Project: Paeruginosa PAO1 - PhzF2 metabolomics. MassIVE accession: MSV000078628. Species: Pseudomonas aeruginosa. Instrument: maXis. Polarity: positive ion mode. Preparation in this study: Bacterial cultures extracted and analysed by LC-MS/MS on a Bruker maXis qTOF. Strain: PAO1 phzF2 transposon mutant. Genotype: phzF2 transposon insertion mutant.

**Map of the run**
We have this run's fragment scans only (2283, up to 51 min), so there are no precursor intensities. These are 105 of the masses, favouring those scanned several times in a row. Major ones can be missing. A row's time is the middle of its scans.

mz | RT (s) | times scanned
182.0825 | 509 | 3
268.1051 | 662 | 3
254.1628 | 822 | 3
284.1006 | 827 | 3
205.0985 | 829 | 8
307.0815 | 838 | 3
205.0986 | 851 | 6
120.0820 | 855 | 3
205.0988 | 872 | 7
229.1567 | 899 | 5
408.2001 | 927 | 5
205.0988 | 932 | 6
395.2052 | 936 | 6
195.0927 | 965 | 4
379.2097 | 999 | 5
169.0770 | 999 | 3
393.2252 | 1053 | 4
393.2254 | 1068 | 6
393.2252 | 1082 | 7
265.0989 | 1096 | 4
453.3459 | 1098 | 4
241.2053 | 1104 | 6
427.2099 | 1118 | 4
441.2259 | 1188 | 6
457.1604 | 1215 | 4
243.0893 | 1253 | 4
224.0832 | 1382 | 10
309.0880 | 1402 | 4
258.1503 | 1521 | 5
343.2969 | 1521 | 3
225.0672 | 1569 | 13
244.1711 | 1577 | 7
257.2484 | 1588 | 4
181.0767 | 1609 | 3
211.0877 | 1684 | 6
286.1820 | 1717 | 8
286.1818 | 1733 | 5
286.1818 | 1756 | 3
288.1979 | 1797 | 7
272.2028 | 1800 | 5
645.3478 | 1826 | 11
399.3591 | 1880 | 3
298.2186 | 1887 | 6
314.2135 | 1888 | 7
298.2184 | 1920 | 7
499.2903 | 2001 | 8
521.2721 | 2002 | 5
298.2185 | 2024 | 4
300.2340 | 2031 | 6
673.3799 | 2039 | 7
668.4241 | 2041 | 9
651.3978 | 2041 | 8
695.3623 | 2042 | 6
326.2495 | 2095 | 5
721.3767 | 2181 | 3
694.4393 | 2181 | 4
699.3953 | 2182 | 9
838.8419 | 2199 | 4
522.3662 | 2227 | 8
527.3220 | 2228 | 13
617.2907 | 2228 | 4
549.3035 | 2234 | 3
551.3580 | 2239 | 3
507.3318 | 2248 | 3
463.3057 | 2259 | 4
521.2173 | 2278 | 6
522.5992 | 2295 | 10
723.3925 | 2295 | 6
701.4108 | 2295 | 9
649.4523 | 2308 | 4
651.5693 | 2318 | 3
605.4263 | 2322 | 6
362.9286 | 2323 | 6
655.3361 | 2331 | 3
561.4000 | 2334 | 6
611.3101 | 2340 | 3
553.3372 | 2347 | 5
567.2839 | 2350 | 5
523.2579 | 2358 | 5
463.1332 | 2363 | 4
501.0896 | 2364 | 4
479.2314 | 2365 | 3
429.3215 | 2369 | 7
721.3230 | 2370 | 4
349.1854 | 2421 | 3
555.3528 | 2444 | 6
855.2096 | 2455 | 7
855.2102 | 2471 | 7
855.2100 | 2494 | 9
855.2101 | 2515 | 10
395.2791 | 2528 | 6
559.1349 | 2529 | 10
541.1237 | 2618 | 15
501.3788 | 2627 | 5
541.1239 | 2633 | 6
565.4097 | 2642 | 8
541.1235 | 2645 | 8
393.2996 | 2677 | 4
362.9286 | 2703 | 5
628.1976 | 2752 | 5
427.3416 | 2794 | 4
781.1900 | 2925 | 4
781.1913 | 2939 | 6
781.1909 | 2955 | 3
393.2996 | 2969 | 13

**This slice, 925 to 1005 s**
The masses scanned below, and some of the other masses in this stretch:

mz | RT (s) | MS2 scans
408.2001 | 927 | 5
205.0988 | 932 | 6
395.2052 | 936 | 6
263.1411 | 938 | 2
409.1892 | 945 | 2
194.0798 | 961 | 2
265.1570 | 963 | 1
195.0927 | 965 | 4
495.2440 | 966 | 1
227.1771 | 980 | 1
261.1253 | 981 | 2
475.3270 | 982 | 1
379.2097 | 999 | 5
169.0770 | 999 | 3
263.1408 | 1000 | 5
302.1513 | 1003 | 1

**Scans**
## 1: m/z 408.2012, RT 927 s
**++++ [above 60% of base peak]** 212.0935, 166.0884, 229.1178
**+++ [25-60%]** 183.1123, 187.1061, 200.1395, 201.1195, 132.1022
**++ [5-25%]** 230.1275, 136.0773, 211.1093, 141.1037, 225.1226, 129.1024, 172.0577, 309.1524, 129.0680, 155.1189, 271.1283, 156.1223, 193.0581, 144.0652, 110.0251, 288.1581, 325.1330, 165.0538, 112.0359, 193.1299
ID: Composition C16H30N3O9+; not identified further.
Fragment ions: m/z 271.1283 C12H19N2O5+; m/z 229.1178 C10H17N2O4+; m/z 225.1226 C11H17N2O3+; m/z 212.0935 C13H12N2O+•; m/z 200.1395 C9H18N3O2+; m/z 183.1123 C9H15N2O2+; m/z 155.1189 C8H15N2O+; m/z 144.0652 C6H10NO3+; m/z 132.1022 C6H14NO2+; m/z 129.1024 C6H13N2O+

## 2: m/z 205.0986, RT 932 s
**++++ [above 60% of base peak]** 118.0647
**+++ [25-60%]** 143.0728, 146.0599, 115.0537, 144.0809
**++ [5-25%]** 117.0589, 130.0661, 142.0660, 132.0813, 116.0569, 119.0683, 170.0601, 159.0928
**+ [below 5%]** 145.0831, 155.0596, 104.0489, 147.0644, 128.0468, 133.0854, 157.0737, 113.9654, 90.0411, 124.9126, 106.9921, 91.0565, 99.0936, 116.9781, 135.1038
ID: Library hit: Tryptophan; C11H12N2O2; [M+H]+; NC(Cc1c[nH]c2ccccc12)C(=O)O.
Fragment ions: m/z 170.0601 C11H8NO+ loss of H2O + NH3; m/z 155.0596 C10H7N2+; m/z 146.0599 C9H8NO+ loss of C2H5NO; m/z 144.0809 C10H10N+ loss of CH3NO2; m/z 143.0728 C10H9N+•; m/z 142.0660 C10H8N+ loss of CH5NO2; m/z 132.0813 C9H10N+ loss of C2H3NO2; m/z 130.0661 C9H8N+ indolylmethyl (quinolinium); m/z 118.0647 C8H8N+ loss of C3H5NO2; m/z 115.0537 C9H7+ loss of C2H6N2O2

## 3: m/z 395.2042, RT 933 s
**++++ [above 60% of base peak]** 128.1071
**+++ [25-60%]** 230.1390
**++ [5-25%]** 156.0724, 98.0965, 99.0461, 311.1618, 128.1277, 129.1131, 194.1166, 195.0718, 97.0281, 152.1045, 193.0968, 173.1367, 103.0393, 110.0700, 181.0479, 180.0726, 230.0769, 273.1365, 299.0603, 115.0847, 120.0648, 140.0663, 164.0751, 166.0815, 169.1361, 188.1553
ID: By mass alone: 128.1071 C7H14NO+, 120.0648 C4H10NO3+, 103.0393 C4H7O3+, 98.0965 C6H12N+.

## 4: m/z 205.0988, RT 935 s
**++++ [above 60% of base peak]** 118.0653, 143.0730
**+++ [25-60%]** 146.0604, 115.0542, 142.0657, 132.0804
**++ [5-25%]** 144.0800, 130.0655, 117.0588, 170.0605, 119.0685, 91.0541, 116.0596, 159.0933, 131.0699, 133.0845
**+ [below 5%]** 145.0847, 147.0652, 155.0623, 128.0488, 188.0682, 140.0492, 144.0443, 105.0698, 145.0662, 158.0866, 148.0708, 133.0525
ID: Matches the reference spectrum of Tryptophan. Formula C11H12N2O2, ion [M+H]+, structure NC(Cc1c[nH]c2ccccc12)C(=O)O.
Fragment ions: m/z 170.0605 C11H8NO+ loss of H2O + NH3; m/z 146.0604 C9H8NO+ loss of C2H5NO; m/z 144.0800 C10H10N+ loss of CH3NO2; m/z 143.0730 C10H9N+•; m/z 142.0657 C10H8N+ loss of CH5NO2; m/z 140.0492 C10H6N+; m/z 132.0804 C9H10N+ loss of C2H3NO2; m/z 130.0655 C9H8N+ indolylmethyl (quinolinium); m/z 128.0488 C9H6N+ loss of C2H7NO2; m/z 118.0653 C8H8N+ loss of C3H5NO2; m/z 115.0542 C9H7+ loss of C2H6N2O2; m/z 105.0698 C8H9+; m/z 91.0541 C7H7+

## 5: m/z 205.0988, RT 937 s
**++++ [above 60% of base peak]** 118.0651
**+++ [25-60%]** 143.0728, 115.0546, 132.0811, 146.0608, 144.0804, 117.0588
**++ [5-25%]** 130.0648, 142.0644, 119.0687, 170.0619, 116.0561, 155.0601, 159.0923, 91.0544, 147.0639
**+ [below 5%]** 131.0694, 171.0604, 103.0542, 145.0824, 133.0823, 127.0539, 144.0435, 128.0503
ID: C11H12N2O2, seen as [M+H]+. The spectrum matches Tryptophan, NC(Cc1c[nH]c2ccccc12)C(=O)O (MSI level 2).
Fragment ions: m/z 159.0923 C10H11N2+ tryptophan immonium; m/z 155.0601 C10H7N2+; m/z 146.0608 C9H8NO+ loss of C2H5NO; m/z 144.0804 C10H10N+ loss of CH3NO2; m/z 143.0728 C10H9N+•; m/z 142.0644 C10H8N+ loss of CH5NO2; m/z 132.0811 C9H10N+ loss of C2H3NO2; m/z 130.0648 C9H8N+ indolylmethyl (quinolinium); m/z 128.0503 C9H6N+ loss of C2H7NO2; m/z 127.0539 C10H7+ loss of CH6N2O2; m/z 118.0651 C8H8N+ loss of C3H5NO2; m/z 115.0546 C9H7+ loss of C2H6N2O2; m/z 103.0542 C8H7+; m/z 91.0544 C7H7+

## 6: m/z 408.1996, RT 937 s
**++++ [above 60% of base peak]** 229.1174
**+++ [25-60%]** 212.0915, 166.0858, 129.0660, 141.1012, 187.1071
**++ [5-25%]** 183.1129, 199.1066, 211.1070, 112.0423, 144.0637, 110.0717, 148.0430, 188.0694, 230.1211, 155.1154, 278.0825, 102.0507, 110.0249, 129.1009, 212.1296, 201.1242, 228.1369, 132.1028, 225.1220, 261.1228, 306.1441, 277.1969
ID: Ion formula probably C16H30N3O9+.
Fragment ions: m/z 306.1441 C15H20N3O4+; m/z 261.1228 C14H17N2O3+; m/z 229.1174 C10H17N2O4+; m/z 212.0915 C10H14NO4+; m/z 211.1070 C10H15N2O3+; m/z 201.1242 C9H17N2O3+; m/z 187.1071 C8H15N2O3+; m/z 183.1129 C9H15N2O2+; m/z 166.0858 C9H12NO2+; m/z 132.1028 C6H14NO2+; m/z 129.0660 C5H9N2O2+; m/z 110.0717 C5H8N3+

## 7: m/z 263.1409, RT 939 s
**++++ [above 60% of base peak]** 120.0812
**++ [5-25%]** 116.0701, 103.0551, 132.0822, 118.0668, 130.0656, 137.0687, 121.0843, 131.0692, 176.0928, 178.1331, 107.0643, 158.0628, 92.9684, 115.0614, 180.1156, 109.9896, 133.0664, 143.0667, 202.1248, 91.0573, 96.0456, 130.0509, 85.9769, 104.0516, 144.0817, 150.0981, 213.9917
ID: Likely formula C14H18N2O3 ([M+H]+, ion C14H19N2O3+).
Fragment ions: m/z 144.0817 C10H10N+; m/z 130.0656 C9H8N+; m/z 130.0509 C5H8NO3+; m/z 120.0812 C8H10N+; m/z 116.0701 C5H10NO2+; m/z 103.0551 C8H7+

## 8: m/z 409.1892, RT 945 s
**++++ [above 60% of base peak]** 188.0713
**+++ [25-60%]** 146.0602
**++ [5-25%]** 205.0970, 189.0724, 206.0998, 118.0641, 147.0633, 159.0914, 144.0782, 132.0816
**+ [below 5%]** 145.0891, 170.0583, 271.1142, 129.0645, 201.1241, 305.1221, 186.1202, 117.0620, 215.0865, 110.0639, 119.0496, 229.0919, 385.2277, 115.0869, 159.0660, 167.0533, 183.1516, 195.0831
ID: Composition C22H25N4O4+; not identified further.
Fragment ions: m/z 205.0970 C11H13N2O2+; m/z 188.0713 C11H10NO2+; m/z 159.0914 C10H11N2+; m/z 146.0602 C9H8NO+; m/z 132.0816 C9H10N+

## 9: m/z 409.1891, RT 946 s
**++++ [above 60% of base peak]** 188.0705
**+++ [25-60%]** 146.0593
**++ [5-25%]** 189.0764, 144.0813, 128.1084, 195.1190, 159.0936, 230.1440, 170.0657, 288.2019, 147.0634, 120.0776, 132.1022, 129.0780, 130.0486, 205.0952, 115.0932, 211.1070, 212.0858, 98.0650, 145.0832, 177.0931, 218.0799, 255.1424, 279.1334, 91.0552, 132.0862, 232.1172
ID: Likely formula C22H24N4O4 ([M+H]+, ion C22H25N4O4+).
Fragment ions: m/z 279.1334 C14H19N2O4+; m/z 211.1070 C10H15N2O3+; m/z 188.0705 C11H10NO2+; m/z 146.0593 C9H8NO+; m/z 144.0813 C10H10N+; m/z 132.1022 C6H14NO2+; m/z 129.0780 C4H9N4O+; m/z 120.0776 C3H10N3O2+; m/z 91.0552 C7H7+

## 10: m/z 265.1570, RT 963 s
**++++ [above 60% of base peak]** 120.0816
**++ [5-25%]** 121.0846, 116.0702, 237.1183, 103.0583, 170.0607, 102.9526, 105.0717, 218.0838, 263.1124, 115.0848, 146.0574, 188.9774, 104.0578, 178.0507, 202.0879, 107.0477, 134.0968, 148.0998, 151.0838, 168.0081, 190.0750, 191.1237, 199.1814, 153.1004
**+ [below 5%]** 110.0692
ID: Likely formula C14H20N2O3 ([M+H]+, ion C14H21N2O3+).
Fragment ions: m/z 178.0507 C9H8NO3+ loss of C5H13N; m/z 170.0607 C11H8NO+; m/z 134.0968 C9H12N+; m/z 120.0816 C8H10N+; m/z 116.0702 C5H10NO2+

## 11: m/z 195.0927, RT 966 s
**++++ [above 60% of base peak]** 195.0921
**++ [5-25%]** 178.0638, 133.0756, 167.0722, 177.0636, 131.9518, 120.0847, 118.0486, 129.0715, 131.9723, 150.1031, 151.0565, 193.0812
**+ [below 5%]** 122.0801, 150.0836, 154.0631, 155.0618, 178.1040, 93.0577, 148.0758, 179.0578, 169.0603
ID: Ion formula probably C13H11N2+.

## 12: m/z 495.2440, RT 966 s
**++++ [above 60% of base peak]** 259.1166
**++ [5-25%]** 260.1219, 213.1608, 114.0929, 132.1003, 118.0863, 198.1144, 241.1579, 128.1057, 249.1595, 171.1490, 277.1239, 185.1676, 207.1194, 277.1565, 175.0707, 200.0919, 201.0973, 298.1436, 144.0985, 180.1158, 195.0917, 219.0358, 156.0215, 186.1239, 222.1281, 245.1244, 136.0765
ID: By mass alone: 136.0765 C8H10NO+, 118.0863 C5H12NO2+.

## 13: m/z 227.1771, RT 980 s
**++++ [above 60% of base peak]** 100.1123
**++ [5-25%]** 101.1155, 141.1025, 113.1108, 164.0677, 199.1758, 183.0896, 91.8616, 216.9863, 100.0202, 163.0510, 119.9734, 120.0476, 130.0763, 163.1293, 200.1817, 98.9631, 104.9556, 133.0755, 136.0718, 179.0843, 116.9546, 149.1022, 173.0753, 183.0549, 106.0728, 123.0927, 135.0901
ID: Composition C12H23N2O2+; not identified further.
Fragment ions: m/z 141.1025 C7H13N2O+ loss of C5H10O; m/z 123.0927 C7H11N2+; m/z 100.1123 C6H14N+

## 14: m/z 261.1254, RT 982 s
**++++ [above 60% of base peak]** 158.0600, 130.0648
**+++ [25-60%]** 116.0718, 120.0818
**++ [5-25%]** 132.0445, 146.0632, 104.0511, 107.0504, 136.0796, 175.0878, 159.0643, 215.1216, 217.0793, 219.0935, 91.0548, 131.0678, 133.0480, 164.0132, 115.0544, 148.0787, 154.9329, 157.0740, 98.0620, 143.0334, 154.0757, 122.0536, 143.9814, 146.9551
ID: Likely formula C14H16N2O3 ([M+H]+, ion C14H17N2O3+).
Chance of each structure for C14H16N2O3 [M+H]+: 0.15 methyl (2R)-2-[(1-methylindole-6-carbonyl)amino]propanoate, COC(=O)C(C)NC(=O)c1ccc2ccn(C)c2c1; 0.03 methyl (2S)-2-[(1-methylindole-5-carbonyl)amino]propanoate, COC(=O)C(C)NC(=O)c1ccc2c(ccn2C)c1; 0.82 not listed
Fragment ions: m/z 158.0600 C10H8NO+; m/z 132.0445 C8H6NO+; m/z 130.0648 C9H8N+; m/z 120.0818 C8H10N+; m/z 115.0544 C9H7+; m/z 91.0548 C7H7+

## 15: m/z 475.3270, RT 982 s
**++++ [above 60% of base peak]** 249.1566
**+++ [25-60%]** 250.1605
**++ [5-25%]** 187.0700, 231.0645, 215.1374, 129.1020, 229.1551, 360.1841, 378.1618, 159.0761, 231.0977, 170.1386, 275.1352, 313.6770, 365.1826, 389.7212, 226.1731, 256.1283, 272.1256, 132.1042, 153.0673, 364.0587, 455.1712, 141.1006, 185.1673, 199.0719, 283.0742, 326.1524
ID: By mass alone: 159.0761 C6H11N2O3+.

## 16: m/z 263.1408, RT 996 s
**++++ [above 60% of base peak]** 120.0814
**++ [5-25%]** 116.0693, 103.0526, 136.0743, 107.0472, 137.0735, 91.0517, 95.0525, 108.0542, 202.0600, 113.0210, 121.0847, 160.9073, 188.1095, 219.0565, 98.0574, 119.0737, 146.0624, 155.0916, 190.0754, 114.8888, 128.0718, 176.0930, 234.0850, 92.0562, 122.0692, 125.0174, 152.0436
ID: Likely formula C14H18N2O3 ([M+H]+, ion C14H19N2O3+). Class: Carboxylic acids and derivatives.
Fragment ions: m/z 120.0814 C8H10N+

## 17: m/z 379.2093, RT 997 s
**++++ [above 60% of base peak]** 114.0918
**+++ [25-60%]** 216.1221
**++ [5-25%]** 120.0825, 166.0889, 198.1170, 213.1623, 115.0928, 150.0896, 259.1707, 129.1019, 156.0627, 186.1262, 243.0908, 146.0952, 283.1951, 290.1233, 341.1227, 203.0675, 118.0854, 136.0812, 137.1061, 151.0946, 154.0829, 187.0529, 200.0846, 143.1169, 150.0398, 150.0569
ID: Ion formula probably C16H31N2O8+. A better scan would help confirm this.
Fragment ions: m/z 290.1233 C12H20NO7+ loss of C4H11NO; m/z 150.0398 C4H8NO5+; m/z 129.1019 C6H13N2O+; m/z 118.0854 C5H12NO2+; m/z 114.0918 C6H12NO+

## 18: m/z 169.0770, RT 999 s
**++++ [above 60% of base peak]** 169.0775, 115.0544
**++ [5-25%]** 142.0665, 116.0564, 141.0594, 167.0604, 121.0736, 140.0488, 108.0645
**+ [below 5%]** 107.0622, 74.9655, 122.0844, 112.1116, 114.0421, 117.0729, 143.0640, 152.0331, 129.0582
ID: [M+H]+ of C11H8N2; best candidate, uncertain: Norharman, c1ccc2c(c1)[nH]c1cnccc12. Class: Indoles and derivatives. A better scan would help confirm this.
Chance of each structure for C11H8N2 [M+H]+: 0.55 Norharman, c1ccc2c(c1)[nH]c1cnccc12; 0.04 5-Carboline, c1ccc2c(c1)[nH]c1ccncc12; 0.41 not listed
Fragment ions: m/z 169.0775 C11H9N2+ precursor; m/z 140.0488 C10H6N+ loss of CH3N; m/z 115.0544 C9H7+ loss of C2H2N2

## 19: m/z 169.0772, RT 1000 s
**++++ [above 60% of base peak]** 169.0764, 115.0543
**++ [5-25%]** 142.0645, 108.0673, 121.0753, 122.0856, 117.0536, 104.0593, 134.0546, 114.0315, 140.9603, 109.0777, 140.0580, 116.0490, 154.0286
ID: Likely formula C11H8N2 ([M+H]+, ion C11H9N2+).
Chance of each structure for C11H8N2 [M+H]+: 0.34 Norharman, c1ccc2c(c1)[nH]c1cnccc12; 0.09 Carboline, c1ccc2c(c1)[nH]c1ncccc12; 0.57 not listed
Fragment ions: m/z 169.0764 C11H9N2+ precursor; m/z 142.0645 C10H8N+ loss of HCN; m/z 116.0490 C8H6N+ loss of C3H3N; m/z 115.0543 C9H7+ loss of C2H2N2

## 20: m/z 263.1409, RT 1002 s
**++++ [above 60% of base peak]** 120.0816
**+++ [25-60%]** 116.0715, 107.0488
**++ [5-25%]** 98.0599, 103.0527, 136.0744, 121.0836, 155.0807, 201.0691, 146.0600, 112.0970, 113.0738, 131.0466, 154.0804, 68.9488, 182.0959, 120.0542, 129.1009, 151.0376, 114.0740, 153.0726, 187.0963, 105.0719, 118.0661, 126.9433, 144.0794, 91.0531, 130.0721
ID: Likely formula C14H18N2O3 ([M+H]+, ion C14H19N2O3+).
Fragment ions: m/z 182.0959 C13H12N+; m/z 155.0807 C7H11N2O2+; m/z 146.0600 C9H8NO+; m/z 120.0816 C8H10N+; m/z 118.0661 C8H8N+; m/z 116.0715 C5H10NO2+; m/z 107.0488 C7H7O+; m/z 98.0599 C5H8NO+

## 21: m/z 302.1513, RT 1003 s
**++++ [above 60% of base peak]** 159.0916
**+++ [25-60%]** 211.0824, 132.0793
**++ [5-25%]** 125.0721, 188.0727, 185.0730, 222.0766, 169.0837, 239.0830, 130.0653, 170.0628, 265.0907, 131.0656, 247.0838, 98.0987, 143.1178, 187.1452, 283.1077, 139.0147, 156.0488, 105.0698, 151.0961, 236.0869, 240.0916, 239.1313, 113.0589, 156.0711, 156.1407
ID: By mass alone: 159.0916 C10H11N2+, 130.0653 C9H8N+, 105.0698 C8H9+. Commonly read as 159.0916 (tryptophan immonium), though other structures fit.

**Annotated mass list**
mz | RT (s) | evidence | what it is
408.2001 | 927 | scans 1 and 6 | C16H30N3O9+
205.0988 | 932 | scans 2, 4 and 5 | putatively Tryptophan, C11H12N2O2 [M+H]+
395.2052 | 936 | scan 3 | unlabelled
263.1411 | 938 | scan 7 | probably C14H18N2O3 [M+H]+
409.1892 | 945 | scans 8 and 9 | probably C22H24N4O4 [M+H]+
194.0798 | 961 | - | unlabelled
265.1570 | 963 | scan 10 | probably C14H20N2O3 [M+H]+
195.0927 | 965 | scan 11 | tentatively C13H11N2+
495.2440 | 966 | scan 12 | unlabelled
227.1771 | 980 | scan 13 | C12H23N2O2+
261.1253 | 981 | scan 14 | probably C14H16N2O3 [M+H]+
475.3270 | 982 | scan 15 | unlabelled
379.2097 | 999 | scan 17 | tentatively C16H31N2O8+
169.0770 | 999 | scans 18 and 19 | tentatively Norharman, C11H8N2 [M+H]+
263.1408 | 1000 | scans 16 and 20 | probably C14H18N2O3 [M+H]+
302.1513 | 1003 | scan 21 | unlabelled